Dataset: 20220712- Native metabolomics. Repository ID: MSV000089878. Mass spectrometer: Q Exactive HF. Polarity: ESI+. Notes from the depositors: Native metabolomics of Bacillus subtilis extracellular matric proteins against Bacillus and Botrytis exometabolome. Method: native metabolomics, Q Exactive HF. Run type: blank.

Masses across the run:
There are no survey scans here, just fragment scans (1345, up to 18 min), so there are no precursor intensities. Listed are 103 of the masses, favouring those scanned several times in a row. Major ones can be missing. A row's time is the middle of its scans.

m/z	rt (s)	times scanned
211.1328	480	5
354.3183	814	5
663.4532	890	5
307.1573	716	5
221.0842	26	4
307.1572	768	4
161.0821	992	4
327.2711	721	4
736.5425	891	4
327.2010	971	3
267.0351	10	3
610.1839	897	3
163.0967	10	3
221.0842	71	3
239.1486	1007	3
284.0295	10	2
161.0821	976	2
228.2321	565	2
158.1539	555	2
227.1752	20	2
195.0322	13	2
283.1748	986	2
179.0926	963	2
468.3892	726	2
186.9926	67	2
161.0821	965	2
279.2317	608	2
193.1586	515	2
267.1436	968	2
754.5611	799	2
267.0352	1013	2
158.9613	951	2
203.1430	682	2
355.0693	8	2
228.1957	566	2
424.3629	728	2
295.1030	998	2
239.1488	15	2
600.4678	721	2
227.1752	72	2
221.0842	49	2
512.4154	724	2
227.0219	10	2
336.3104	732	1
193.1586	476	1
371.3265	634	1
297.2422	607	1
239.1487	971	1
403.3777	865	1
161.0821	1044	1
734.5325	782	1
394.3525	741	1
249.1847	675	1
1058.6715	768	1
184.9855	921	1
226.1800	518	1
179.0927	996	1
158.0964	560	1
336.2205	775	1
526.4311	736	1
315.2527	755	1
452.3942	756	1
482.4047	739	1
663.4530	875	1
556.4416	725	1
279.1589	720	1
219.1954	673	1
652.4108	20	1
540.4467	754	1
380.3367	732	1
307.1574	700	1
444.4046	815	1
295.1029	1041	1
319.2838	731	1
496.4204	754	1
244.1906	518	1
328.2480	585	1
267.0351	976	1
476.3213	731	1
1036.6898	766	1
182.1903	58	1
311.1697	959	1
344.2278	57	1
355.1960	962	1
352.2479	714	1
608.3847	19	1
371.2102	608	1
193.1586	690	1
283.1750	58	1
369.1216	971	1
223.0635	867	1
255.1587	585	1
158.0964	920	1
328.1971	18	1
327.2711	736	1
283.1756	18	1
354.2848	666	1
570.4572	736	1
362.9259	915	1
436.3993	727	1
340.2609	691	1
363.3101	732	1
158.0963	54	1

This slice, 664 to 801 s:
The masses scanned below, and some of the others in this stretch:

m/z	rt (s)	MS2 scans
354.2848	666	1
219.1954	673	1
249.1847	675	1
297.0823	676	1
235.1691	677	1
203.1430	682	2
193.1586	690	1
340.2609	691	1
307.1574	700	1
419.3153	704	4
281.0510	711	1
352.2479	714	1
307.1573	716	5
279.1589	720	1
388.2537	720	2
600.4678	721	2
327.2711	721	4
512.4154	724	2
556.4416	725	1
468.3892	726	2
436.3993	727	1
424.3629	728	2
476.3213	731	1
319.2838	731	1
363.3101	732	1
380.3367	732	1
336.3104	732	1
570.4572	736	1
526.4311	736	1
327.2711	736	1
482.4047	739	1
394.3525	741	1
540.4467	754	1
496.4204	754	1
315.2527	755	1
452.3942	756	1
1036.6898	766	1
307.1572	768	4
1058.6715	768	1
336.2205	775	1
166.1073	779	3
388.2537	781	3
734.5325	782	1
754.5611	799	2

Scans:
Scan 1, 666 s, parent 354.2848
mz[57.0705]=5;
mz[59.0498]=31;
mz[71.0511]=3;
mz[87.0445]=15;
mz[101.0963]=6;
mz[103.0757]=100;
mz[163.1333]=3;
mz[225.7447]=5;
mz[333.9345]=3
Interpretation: Ion C17H40NO6+, likely [M+NH4]+ of C17H36O6; structure open. Likely class: Organooxygen compounds.
Assigned peaks: 57.0705 C4H9+ | 59.0498 C3H7O+ | 87.0445 C4H7O2+ | 101.0963 C6H13O+ | 103.0757 C5H11O2+
Chance of each structure for C17H36O6 [M+NH4]+: CCCCOCCOCCOCOCCOCCOCCCC 0.42 | none of these 0.58

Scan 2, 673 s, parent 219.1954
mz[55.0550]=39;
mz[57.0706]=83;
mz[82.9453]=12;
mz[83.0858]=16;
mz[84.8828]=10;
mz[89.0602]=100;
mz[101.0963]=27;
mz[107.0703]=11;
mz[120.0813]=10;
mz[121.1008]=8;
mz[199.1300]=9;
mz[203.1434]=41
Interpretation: Ion C12H27O3+, likely [M+H]+ of C12H26O3; structure open. Likely class: Organooxygen compounds.
Assigned peaks: 55.0550 C4H7+ | 57.0706 C4H9+ | 83.0858 C6H11+ | 101.0963 C6H13O+ | 107.0703 C4H11O3+ | 121.1008 C9H13+
Chance of each structure for C12H26O3 [M+H]+: 1-[2-(2-butoxyethoxy)ethoxy]butane, CCCCOCCOCCOCCCC 0.36 | none of these 0.64

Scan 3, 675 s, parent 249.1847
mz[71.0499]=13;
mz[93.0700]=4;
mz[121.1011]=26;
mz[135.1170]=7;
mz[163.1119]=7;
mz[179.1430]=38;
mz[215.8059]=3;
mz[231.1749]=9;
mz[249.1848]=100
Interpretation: Ion C16H25O2+, likely [M+H]+ of C16H24O2; structure open.
Assigned peaks: 71.0499 C4H7O+ | 93.0700 C7H9+ | 121.1011 C9H13+ | 135.1170 C10H15+ | 163.1119 C11H15O+ (loss of C5H10O) | 179.1430 C12H19O+ (loss of C4H6O) | 231.1749 C16H23O+ (loss of H2O) | 249.1848 C16H25O2+ precursor

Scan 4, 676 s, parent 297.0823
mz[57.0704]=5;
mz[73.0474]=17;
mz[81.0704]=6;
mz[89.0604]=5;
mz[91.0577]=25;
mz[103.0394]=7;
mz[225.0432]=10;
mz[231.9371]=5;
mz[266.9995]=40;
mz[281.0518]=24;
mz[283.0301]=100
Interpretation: Likely iron adduct ion: FeC10H25O4S+.

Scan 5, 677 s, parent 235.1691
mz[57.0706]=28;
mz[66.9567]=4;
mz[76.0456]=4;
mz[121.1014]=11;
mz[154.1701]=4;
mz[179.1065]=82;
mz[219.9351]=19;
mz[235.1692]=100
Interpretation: Tentatively 3,5-Ditert-butyl-4-hydroxybenzaldehyde, CC(C)(C)c1cc(C=O)cc(C(C)(C)C)c1O or a related isomer (C15H22O2, [M+H]+).
Assigned peaks: 57.0706 C4H9+ | 121.1014 C9H13+ | 179.1065 C11H15O2+ (loss of C4H8) | 235.1692 C15H23O2+ precursor
Chance of each structure for C15H22O2 [M+H]+: 3,5-Ditert-butyl-4-hydroxybenzaldehyde, CC(C)(C)c1cc(C=O)cc(C(C)(C)C)c1O 0.43 | 3,5-Di-tert-butylsalicylaldehyde, CC(C)(C)c1cc(C=O)c(O)c(C(C)(C)C)c1 0.06 | none of these 0.51

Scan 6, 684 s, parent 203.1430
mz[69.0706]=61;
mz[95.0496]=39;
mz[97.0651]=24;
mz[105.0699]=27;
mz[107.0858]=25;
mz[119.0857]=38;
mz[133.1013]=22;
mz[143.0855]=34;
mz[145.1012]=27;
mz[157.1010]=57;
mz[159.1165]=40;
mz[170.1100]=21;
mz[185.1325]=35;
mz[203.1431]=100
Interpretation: Ion formula C14H19O+; adduct and structure open.
Assigned peaks: 69.0706 C5H9+ | 95.0496 C6H7O+ | 97.0651 C6H9O+ | 105.0699 C8H9+ (loss of C6H10O) | 107.0858 C8H11+ (loss of C6H8O) | 119.0857 C9H11+ (loss of C5H8O) | 133.1013 C10H13+ (loss of C4H6O) | 143.0855 C11H11+ (loss of C3H8O) | 145.1012 C11H13+ (loss of C3H6O) | 157.1010 C12H13+ (loss of C2H6O) | 159.1165 C12H15+ (loss of C2H4O) | 170.1100 C13H14+• | 185.1325 C14H17+ (loss of H2O) | 203.1431 C14H19O+ precursor

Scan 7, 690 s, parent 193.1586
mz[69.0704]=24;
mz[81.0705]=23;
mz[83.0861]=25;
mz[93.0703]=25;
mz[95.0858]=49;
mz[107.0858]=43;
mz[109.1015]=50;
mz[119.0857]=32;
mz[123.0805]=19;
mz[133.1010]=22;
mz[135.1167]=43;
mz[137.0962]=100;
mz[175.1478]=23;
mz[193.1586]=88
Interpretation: Ion C13H21O+, likely [M+H]+ of C13H20O; structure open.
Assigned peaks: 69.0704 C5H9+ | 81.0705 C6H9+ | 83.0861 C6H11+ | 93.0703 C7H9+ | 95.0858 C7H11+ (loss of C6H10O) | 107.0858 C8H11+ (loss of C5H10O) | 109.1015 C8H13+ (loss of C5H8O) | 119.0857 C9H11+ (loss of C4H10O) | 123.0805 C8H11O+ (loss of C5H10) | 133.1010 C10H13+ (loss of C3H8O) | 135.1167 C10H15+ (loss of C3H6O) | 137.0962 C9H13O+ (loss of C4H8) | 175.1478 C13H19+ (loss of H2O) | 193.1586 C13H21O+ precursor
Chance of each structure for C13H20O [M+H]+: beta-ionone, CC(=O)C=CC1=C(C)CCCC1(C)C 0.29 | 2-methyl-3-(2,6,6-trimethylcyclohex-2-en-1-yl)prop-2-enal, CC(C=O)=CC1C(C)=CCCC1(C)C 0.04 | 3a,6-dimethyl-6a-propan-2-yl-3,4-dihydro-1H-pentalen-2-one, CC1=CCC2(C)CC(=O)CC12C(C)C 0.04 | CC(C)=C1CCC2(C)CC(=O)CC12C 0.03 | none of these 0.60

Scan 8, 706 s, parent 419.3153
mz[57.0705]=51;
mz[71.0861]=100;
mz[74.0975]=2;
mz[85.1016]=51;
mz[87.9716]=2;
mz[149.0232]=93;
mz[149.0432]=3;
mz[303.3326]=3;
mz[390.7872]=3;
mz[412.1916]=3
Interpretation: Low-mass fragments fit 149.0232 C8H5O3+, 85.1016 C6H13+. Formula: undetermined. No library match.

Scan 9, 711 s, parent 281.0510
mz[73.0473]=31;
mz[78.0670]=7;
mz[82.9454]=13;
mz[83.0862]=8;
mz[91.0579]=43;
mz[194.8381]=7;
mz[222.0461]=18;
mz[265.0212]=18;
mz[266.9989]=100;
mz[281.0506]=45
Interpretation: Likely siloxane background ion.

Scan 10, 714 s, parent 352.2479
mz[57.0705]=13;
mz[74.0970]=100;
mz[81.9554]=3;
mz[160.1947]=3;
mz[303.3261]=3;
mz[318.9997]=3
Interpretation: Ion formula C20H34NO4+; adduct and structure open.
Assigned peaks: 57.0705 C4H9+ | 74.0970 C4H12N+

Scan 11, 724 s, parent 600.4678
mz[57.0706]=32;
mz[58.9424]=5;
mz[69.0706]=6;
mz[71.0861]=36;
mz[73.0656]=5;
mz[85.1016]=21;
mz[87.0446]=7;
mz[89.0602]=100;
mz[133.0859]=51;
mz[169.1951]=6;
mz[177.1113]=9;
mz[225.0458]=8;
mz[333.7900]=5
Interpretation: [M+NH4]+, C30H62O10, CCCCCCCCCCCCOCCOCCOCCOCCOCCOCCOCCOCCOCCO, Polidocanol [level 2] Chain, branch and double-bond positions are not determined.
Assigned peaks: 57.0706 C4H9+ | 71.0861 C5H11+ | 73.0656 C4H9O+ | 85.1016 C6H13+ | 89.0602 C4H9O2+ | 133.0859 C6H13O3+

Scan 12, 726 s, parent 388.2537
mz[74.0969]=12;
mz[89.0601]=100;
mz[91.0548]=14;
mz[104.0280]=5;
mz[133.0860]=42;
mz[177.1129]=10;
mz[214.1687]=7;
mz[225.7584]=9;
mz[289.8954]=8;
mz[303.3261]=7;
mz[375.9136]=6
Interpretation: Likely Octaethylene glycol, OCCOCCOCCOCCOCCOCCOCCOCCO or a close isomer (C16H34O9, [M+NH4]+). Likely class: Organooxygen compounds.
Assigned peaks: 89.0601 C4H9O2+ | 91.0548 C7H7+ | 133.0860 C6H13O3+ | 177.1129 C8H17O4+
Chance of each structure for C16H34O9 [M+NH4]+: Octaethylene glycol, OCCOCCOCCOCCOCCOCCOCCOCCO 0.44 | none of these 0.56

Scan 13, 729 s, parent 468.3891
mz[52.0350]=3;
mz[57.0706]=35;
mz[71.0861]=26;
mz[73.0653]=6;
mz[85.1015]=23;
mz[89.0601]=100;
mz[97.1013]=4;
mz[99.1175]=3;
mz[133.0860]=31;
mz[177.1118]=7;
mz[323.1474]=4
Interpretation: Tentatively Hexaethylene glycol monododecyl ether, CCCCCCCCCCCCOCCOCCOCCOCCOCCOCCO or a related isomer (C24H50O7, [M+NH4]+). Likely class: Organooxygen compounds.
Assigned peaks: 57.0706 C4H9+ | 71.0861 C5H11+ | 73.0653 C4H9O+ | 85.1015 C6H13+

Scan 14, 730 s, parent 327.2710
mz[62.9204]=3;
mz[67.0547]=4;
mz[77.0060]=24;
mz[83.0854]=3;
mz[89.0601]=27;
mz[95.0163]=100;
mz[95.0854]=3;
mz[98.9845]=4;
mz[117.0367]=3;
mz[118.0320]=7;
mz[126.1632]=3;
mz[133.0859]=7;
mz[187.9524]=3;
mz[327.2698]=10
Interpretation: Low-mass fragments fit 89.0601 C4H9O2+. Formula: undetermined. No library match.

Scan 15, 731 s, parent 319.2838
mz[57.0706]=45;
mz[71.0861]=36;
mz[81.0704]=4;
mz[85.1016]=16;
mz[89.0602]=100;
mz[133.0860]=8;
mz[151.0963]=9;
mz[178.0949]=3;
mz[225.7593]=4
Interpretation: C18H38O4, seen as [M+H]+. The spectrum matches Triethylene Glycol Monododecyl Ether, CCCCCCCCCCCCOCCOCCOCCO (MSI level 2). Chain, branch and double-bond positions are not determined.
Assigned peaks: 57.0706 C4H9+ | 71.0861 C5H11+ | 85.1016 C6H13+ | 151.0963 C6H15O4+

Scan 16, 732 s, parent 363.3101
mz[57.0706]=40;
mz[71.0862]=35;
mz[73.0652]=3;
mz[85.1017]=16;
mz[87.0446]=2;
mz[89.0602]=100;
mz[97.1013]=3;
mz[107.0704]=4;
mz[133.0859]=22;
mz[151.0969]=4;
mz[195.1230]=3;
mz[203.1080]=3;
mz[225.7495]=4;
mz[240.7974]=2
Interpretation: Likely 3,6,9,12-Tetraoxatetracosan-1-ol, CCCCCCCCCCCCOCCOCCOCCOCCO or a close isomer (C20H42O5, [M+H]+). Likely class: Organooxygen compounds.
Assigned peaks: 57.0706 C4H9+ | 71.0862 C5H11+ | 85.1017 C6H13+ | 107.0704 C4H11O3+

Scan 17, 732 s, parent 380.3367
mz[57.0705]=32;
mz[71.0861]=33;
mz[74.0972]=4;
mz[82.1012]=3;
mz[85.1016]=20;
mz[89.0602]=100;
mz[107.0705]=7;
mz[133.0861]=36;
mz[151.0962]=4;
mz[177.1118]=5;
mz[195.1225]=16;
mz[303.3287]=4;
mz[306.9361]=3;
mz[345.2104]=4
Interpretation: Comes out with scan 16, and together they fit one molecule, C20H42O5, as [M+H]+ there and [M+NH4]+ here. Likely 3,6,9,12-Tetraoxatetracosan-1-ol, CCCCCCCCCCCCOCCOCCOCCOCCO or a close isomer (C20H42O5, [M+NH4]+). Likely class: Organooxygen compounds.
Assigned peaks: 57.0705 C4H9+ | 71.0861 C5H11+ | 85.1016 C6H13+ | 107.0705 C4H11O3+ | 151.0962 C6H15O4+ | 195.1225 C8H19O5+

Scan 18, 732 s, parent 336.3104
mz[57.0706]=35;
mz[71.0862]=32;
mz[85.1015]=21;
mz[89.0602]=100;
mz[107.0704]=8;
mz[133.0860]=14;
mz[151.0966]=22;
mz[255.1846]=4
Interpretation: Comes out with scan 15, and together they fit one molecule, C18H38O4, as [M+H]+ there and [M+NH4]+ here. Likely Triethylene Glycol Monododecyl Ether, CCCCCCCCCCCCOCCOCCOCCO or a close isomer (C18H38O4, [M+NH4]+).
Assigned peaks: 57.0706 C4H9+ | 71.0862 C5H11+ | 85.1015 C6H13+ | 107.0704 C4H11O3+ | 151.0966 C6H15O4+

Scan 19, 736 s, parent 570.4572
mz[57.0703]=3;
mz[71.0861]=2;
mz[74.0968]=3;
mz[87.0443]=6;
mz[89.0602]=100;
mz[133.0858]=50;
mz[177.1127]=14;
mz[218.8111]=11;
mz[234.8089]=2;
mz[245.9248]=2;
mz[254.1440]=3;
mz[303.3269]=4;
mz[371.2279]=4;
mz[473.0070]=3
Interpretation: Ion C29H64NO9+, likely [M+NH4]+ of C29H60O9; structure open. Likely class: Organooxygen compounds.
Assigned peaks: 87.0443 C4H7O2+ | 89.0602 C4H9O2+ | 133.0858 C6H13O3+ | 177.1127 C8H17O4+ | 371.2279 C16H35O9+
Chance of each structure for C29H60O9 [M+NH4]+: CCCCCCCCCCCC(C)OCCOCCOCCOCCOCCOCCOCCOCCO 0.26 | CCCCCCCCCCCCCOCCOCCOCCOCCOCCOCCOCCOCCO 0.14 | CCCCCCCCCCC(CC)OCCOCCOCCOCCOCCOCCOCCOCCO (in silico) 0.04 | CCCCCCC(CCCCCC)OCCOCCOCCOCCOCCOCCOCCOCCO (in silico) 0.03 | none of these 0.53

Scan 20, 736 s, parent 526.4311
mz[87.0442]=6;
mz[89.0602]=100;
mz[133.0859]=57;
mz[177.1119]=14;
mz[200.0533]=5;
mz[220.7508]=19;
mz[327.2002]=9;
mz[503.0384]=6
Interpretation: Ion C27H60NO8+, likely [M+NH4]+ of C27H56O8; structure open. Likely class: Organooxygen compounds.
Assigned peaks: 87.0442 C4H7O2+
Chance of each structure for C27H56O8 [M+NH4]+: CCCCCCCCCCCCCOCCOCCOCCOCCOCCOCCOCCO 0.19 | CCCCCCCCCCCC(C)OCCOCCOCCOCCOCCOCCOCCO (in silico) 0.10 | none of these 0.71

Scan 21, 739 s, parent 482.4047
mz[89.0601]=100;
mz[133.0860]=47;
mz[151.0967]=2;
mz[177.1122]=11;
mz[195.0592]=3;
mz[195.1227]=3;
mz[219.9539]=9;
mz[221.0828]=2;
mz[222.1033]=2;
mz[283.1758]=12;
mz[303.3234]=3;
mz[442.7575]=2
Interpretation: Ion C25H56NO7+, likely [M+NH4]+ of C25H52O7; structure open. Likely class: Organooxygen compounds.
Assigned peaks: 283.1758 C12H27O7+
Chance of each structure for C25H52O7 [M+NH4]+: CCCCCCCCCCCCCOCCOCCOCCOCCOCCOCCO 0.28 | CCCCCCCCCCCC(C)OCCOCCOCCOCCOCCOCCO (in silico) 0.06 | none of these 0.66

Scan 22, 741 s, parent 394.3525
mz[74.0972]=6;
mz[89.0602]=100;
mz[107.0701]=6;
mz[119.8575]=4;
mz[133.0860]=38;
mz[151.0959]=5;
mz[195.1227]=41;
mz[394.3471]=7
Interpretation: Ion C21H48NO5+, likely [M+NH4]+ of C21H44O5; structure open. Likely class: Organooxygen compounds.
Assigned peaks: 107.0701 C4H11O3+ | 151.0959 C6H15O4+ | 195.1227 C8H19O5+
Chance of each structure for C21H44O5 [M+NH4]+: 2-[2-[2-(2-tridecoxyethoxy)ethoxy]ethoxy]ethanol, CCCCCCCCCCCCCOCCOCCOCCOCCO 0.13 | 2-[2-[2-(2-tridecan-7-yloxyethoxy)ethoxy]ethoxy]ethanol, CCCCCCC(CCCCCC)OCCOCCOCCOCCO 0.06 | CCCCCCCCCCCC(C)OCCOCCOCCOCCO (in silico) 0.04 | none of these 0.77

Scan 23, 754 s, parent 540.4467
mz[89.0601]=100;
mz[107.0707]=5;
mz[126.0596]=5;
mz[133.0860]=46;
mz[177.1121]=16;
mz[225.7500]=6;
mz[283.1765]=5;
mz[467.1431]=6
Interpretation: Tentatively CCCCCCCCCCCCCCOCCOCCOCCOCCOCCOCCOCCO or a related isomer (C28H58O8, [M+NH4]+).
Assigned peaks: 107.0707 C4H11O3+ | 283.1765 C12H27O7+

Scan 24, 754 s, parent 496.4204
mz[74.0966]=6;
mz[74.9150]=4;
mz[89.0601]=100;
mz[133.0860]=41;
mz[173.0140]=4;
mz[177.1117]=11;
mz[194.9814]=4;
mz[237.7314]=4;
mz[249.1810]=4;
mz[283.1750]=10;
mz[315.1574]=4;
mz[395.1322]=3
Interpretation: Ion C26H58NO7+, likely [M+NH4]+ of C26H54O7; structure open.
Assigned peaks: 283.1750 C12H27O7+

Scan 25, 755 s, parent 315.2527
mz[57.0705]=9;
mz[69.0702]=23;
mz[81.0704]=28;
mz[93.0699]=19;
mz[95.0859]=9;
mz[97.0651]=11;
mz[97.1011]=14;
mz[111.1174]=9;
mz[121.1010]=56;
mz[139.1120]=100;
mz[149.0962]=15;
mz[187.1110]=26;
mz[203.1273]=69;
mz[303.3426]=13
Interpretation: [M+H]+ of C18H34O4, probably Dibutyl sebacate, CCCCOC(=O)CCCCCCCCC(=O)OCCCC. Likely class: Fatty Acyls.
Assigned peaks: 57.0705 C4H9+ (*CCCC) | 69.0702 C5H9+ | 81.0704 C6H9+ | 93.0699 C7H9+ | 95.0859 C7H11+ | 97.0651 C6H9O+ | 97.1011 C7H13+ | 111.1174 C8H15+ | 121.1010 C9H13+ | 139.1120 C9H15O+ | 149.0962 C10H13O+ | 203.1273 C10H19O4+
Chance of each structure for C18H34O4 [M+H]+: Dibutyl sebacate, CCCCOC(=O)CCCCCCCCC(=O)OCCCC 0.87 | none of these 0.13

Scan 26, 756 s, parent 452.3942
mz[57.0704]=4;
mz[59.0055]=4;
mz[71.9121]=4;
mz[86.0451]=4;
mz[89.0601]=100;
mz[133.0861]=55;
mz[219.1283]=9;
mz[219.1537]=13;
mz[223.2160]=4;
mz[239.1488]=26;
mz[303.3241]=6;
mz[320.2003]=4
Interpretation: Likely CCCCCCCCCCCCCCOCCOCCOCCOCCOCCO or a close isomer (C24H50O6, [M+NH4]+).
Assigned peaks: 57.0704 C4H9+ | 239.1488 C10H23O6+

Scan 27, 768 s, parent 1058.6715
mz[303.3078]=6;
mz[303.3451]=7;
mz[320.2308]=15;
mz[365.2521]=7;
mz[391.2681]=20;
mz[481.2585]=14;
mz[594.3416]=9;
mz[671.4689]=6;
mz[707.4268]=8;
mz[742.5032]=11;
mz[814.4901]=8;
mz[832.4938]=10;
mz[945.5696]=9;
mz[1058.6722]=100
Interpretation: Ion C53H93N7NaO13+, likely [M+Na]+ of C53H93N7O13; structure open.
Assigned peaks: 320.2308 C16H31N3NaO2+ | 594.3416 C33H49NNaO7+ | 707.4268 C39H60N2NaO8+ | 814.4901 C36H69N7NaO12+ | 832.4938 C42H71N3NaO12+ | 1058.6722 C53H93N7NaO13+ precursor
Chance of each structure for C53H93N7O13 [M+Na]+: Surfactin C, CC(C)CCCCCCCCCC1CC(O)=NC(CCC(=O)O)C(O)=NC(CC(C)C)C(O)=NC(CC(C)C)C(O)=NC(C(C)C)C(O)=NC(CC(=O)O)C(O)=NC(CC(C)C)C(O)=NC(CC(C)C)C(=O)O1 0.18 | CC(C)CCCCCCCCCCC1OC(=O)C(CC(C)C)NC(=O)C(CC(C)C)NC(=O)C(CC(=O)O)NC(=O)C(C(C)C)NC(=O)C(CC(C)C)NC(=O)C(CC(C)C)NC(=O)C(CCC(=O)O)NC1=O 0.10 | CCCCCCCCCCCCC1CC(=O)NC(CCC(=O)O)C(=O)NC(CC(C)C)C(=O)NC(CC(C)C)C(=O)NC(C(C)C)C(=O)NC(CC(=O)O)C(=O)NC(CC(C)C)C(=O)NC(CC(C)C)C(=O)O1 0.07 | CCC(C)CCCCCCCCC1CC(O)=NC(CCC(=O)O)C(O)=NC(CC(C)C)C(O)=NC(CC(C)C)C(O)=NC(C(C)C)C(O)=NC(CC(=O)O)C(O)=NC(CC(C)C)C(O)=NC(CC(C)C)C(=O)O1 0.06 | CCC(C)CCCCCCCCC1CC(=O)NC(CCC(=O)O)C(=O)NC(CC(C)C)C(=O)NC(CC(C)C)C(=O)NC(C(C)C)C(=O)NC(CC(=O)O)C(=O)NC(CC(C)C)C(=O)NC(C(C)CC)C(=O)O1 0.05 | none of these 0.54

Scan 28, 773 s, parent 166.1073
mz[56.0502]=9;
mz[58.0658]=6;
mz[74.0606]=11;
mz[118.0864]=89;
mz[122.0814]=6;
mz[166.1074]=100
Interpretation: [M+H]+ of C6H15NO4; best candidate, uncertain: 2-hydroxy-N,N-bis(2-hydroxyethyl)ethanamine oxide, [O-][N+](CCO)(CCO)CCO. Likely class: Organonitrogen compounds. This scan alone may not settle the call.
Assigned peaks: 56.0502 C3H6N+ | 58.0658 C3H8N+ | 74.0606 C3H8NO+ (loss of C3H8O3) | 118.0864 C5H12NO2+ (loss of CH4O2) | 122.0814 C4H12NO3+ (loss of C2H4O) | 166.1074 C6H16NO4+ precursor
Chance of each structure for C6H15NO4 [M+H]+: 2-hydroxy-N,N-bis(2-hydroxyethyl)ethanamine oxide, [O-][N+](CCO)(CCO)CCO 0.58 | none of these 0.42

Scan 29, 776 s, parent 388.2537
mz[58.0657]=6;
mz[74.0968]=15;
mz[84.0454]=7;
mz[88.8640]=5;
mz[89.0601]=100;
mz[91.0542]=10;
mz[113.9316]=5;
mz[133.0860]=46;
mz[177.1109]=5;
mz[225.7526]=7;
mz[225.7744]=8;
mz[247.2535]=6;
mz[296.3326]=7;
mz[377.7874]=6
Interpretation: [M+NH4]+ of C16H34O9; best candidate, uncertain: Octaethylene glycol, OCCOCCOCCOCCOCCOCCOCCOCCO.
Assigned peaks: 89.0601 C4H9O2+ | 91.0542 C7H7+ | 133.0860 C6H13O3+
Chance of each structure for C16H34O9 [M+NH4]+: Octaethylene glycol, OCCOCCOCCOCCOCCOCCOCCOCCO 0.58 | none of these 0.42

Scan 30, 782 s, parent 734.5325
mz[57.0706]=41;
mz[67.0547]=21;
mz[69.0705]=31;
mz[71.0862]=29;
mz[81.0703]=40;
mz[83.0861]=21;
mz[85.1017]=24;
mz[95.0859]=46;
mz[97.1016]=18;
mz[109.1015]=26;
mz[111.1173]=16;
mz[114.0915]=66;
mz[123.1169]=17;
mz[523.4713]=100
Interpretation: Best ion formula, uncertain: C39H77NO9P+.
Assigned peaks: 57.0706 C4H9+ | 67.0547 C5H7+ | 69.0705 C5H9+ | 71.0862 C5H11+ | 81.0703 C6H9+ | 83.0861 C6H11+ | 85.1017 C6H13+ | 95.0859 C7H11+ | 97.1016 C7H13+ | 109.1015 C8H13+ | 111.1173 C8H15+ | 114.0915 C6H12NO+ | 123.1169 C9H15+

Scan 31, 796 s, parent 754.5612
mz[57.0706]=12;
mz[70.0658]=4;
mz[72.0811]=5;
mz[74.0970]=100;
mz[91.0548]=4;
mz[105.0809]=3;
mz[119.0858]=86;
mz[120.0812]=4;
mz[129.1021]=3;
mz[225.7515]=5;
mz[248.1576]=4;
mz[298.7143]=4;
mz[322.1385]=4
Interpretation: Tentative formulas, best first: C46H76NO7+, score 0.68. The first would be C46H75NO7 as [M+H]+. If C46H76NO7+: assigned product ions: 119.0858 C9H11+, 74.0970 C4H12N+, 72.0811 C4H10N+, 57.0706 C4H9+. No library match.

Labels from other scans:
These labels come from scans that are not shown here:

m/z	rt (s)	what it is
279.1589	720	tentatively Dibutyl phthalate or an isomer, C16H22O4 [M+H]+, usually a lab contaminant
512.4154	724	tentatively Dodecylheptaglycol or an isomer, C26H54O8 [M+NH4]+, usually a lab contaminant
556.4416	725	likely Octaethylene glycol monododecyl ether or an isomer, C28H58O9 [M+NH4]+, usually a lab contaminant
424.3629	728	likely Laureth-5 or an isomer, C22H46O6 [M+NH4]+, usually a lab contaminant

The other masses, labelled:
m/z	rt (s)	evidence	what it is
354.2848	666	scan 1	probably C17H36O6 [M+NH4]+
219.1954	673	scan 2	probably C12H26O3 [M+H]+
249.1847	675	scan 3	probably C16H24O2 [M+H]+
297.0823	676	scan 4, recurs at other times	probably an iron adduct ion (perhaps background, or a peak's tail)
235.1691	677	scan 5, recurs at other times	tentatively 3,5-Ditert-butyl-4-hydroxybenzaldehyde or an isomer, C15H22O2 [M+H]+, usually a lab contaminant (perhaps background, or a peak's tail)
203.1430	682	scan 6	C14H19O+
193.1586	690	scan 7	probably C13H20O [M+H]+
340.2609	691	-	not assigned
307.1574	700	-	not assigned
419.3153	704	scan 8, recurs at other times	not assigned (perhaps background, or a peak's tail)
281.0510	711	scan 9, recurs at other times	probably a siloxane background ion (perhaps background, or a peak's tail)
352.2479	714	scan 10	C20H34NO4+
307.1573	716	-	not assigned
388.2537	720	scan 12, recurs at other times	likely Octaethylene glycol or an isomer, C16H34O9 [M+NH4]+, usually a lab contaminant (perhaps background, or a peak's tail)
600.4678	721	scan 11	putatively Polidocanol or an isomer, C30H62O10 [M+NH4]+, usually a lab contaminant
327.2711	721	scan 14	not assigned
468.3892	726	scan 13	tentatively Hexaethylene glycol monododecyl ether or an isomer, C24H50O7 [M+NH4]+, usually a lab contaminant
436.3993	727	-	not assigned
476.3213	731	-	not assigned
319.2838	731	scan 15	putatively Triethylene Glycol Monododecyl Ether or an isomer, C18H38O4 [M+H]+, usually a lab contaminant
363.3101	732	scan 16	likely 3,6,9,12-Tetraoxatetracosan-1-ol or an isomer, C20H42O5 [M+H]+, usually a lab contaminant
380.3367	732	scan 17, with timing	probably [M+NH4]+ of the molecule that gives 363.3101 (likely 3,6,9,12-Tetraoxatetracosan-1-ol or an isomer), usually a lab contaminant
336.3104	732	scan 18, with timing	probably [M+NH4]+ of the molecule that gives 319.2838 (putatively Triethylene Glycol Monododecyl Ether or an isomer), usually a lab contaminant
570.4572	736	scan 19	probably C29H60O9 [M+NH4]+
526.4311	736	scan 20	probably C27H56O8 [M+NH4]+
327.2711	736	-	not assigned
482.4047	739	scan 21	probably C25H52O7 [M+NH4]+
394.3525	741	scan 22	probably C21H44O5 [M+NH4]+
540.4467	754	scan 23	tentatively CCCCCCCCCCCCCCOCCOCCOCCOCCOCCOCCOCCO or an isomer, C28H58O8 [M+NH4]+, usually a lab contaminant
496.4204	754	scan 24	probably C26H54O7 [M+NH4]+
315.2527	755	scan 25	likely Dibutyl sebacate, C18H34O4 [M+H]+, usually a lab contaminant
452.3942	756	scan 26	likely CCCCCCCCCCCCCCOCCOCCOCCOCCOCCO or an isomer, C24H50O6 [M+NH4]+, usually a lab contaminant
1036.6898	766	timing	probably [M+H]+ of the molecule that gives 1058.6715 (C53H93N7O13)
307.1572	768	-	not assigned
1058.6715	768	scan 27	probably C53H93N7O13 [M+Na]+
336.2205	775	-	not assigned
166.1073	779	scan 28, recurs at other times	tentatively 2-hydroxy-N,N-bis(2-hydroxyethyl)ethanamine oxide, C6H15NO4 [M+H]+, usually a lab contaminant (perhaps background, or a peak's tail)
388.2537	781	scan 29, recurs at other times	tentatively Octaethylene glycol, C16H34O9 [M+NH4]+, usually a lab contaminant (perhaps background, or a peak's tail)
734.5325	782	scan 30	tentatively C39H77NO9P+
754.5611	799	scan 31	not assigned

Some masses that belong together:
- At 731 s, 2 masses probably come from one molecule, putatively Triethylene Glycol Monododecyl Ether or an isomer (C18H38O4), usually a lab contaminant: 319.2838 [M+H]+ and 336.3104 [M+NH4]+.
- At 732 s, 2 masses probably come from one molecule, likely 3,6,9,12-Tetraoxatetracosan-1-ol or an isomer (C20H42O5), usually a lab contaminant: 363.3101 [M+H]+ and 380.3367 [M+NH4]+.
- At 768 s, 2 masses probably come from one molecule, C53H93N7O13: 1058.6715 [M+Na]+ and 1036.6898 [M+H]+.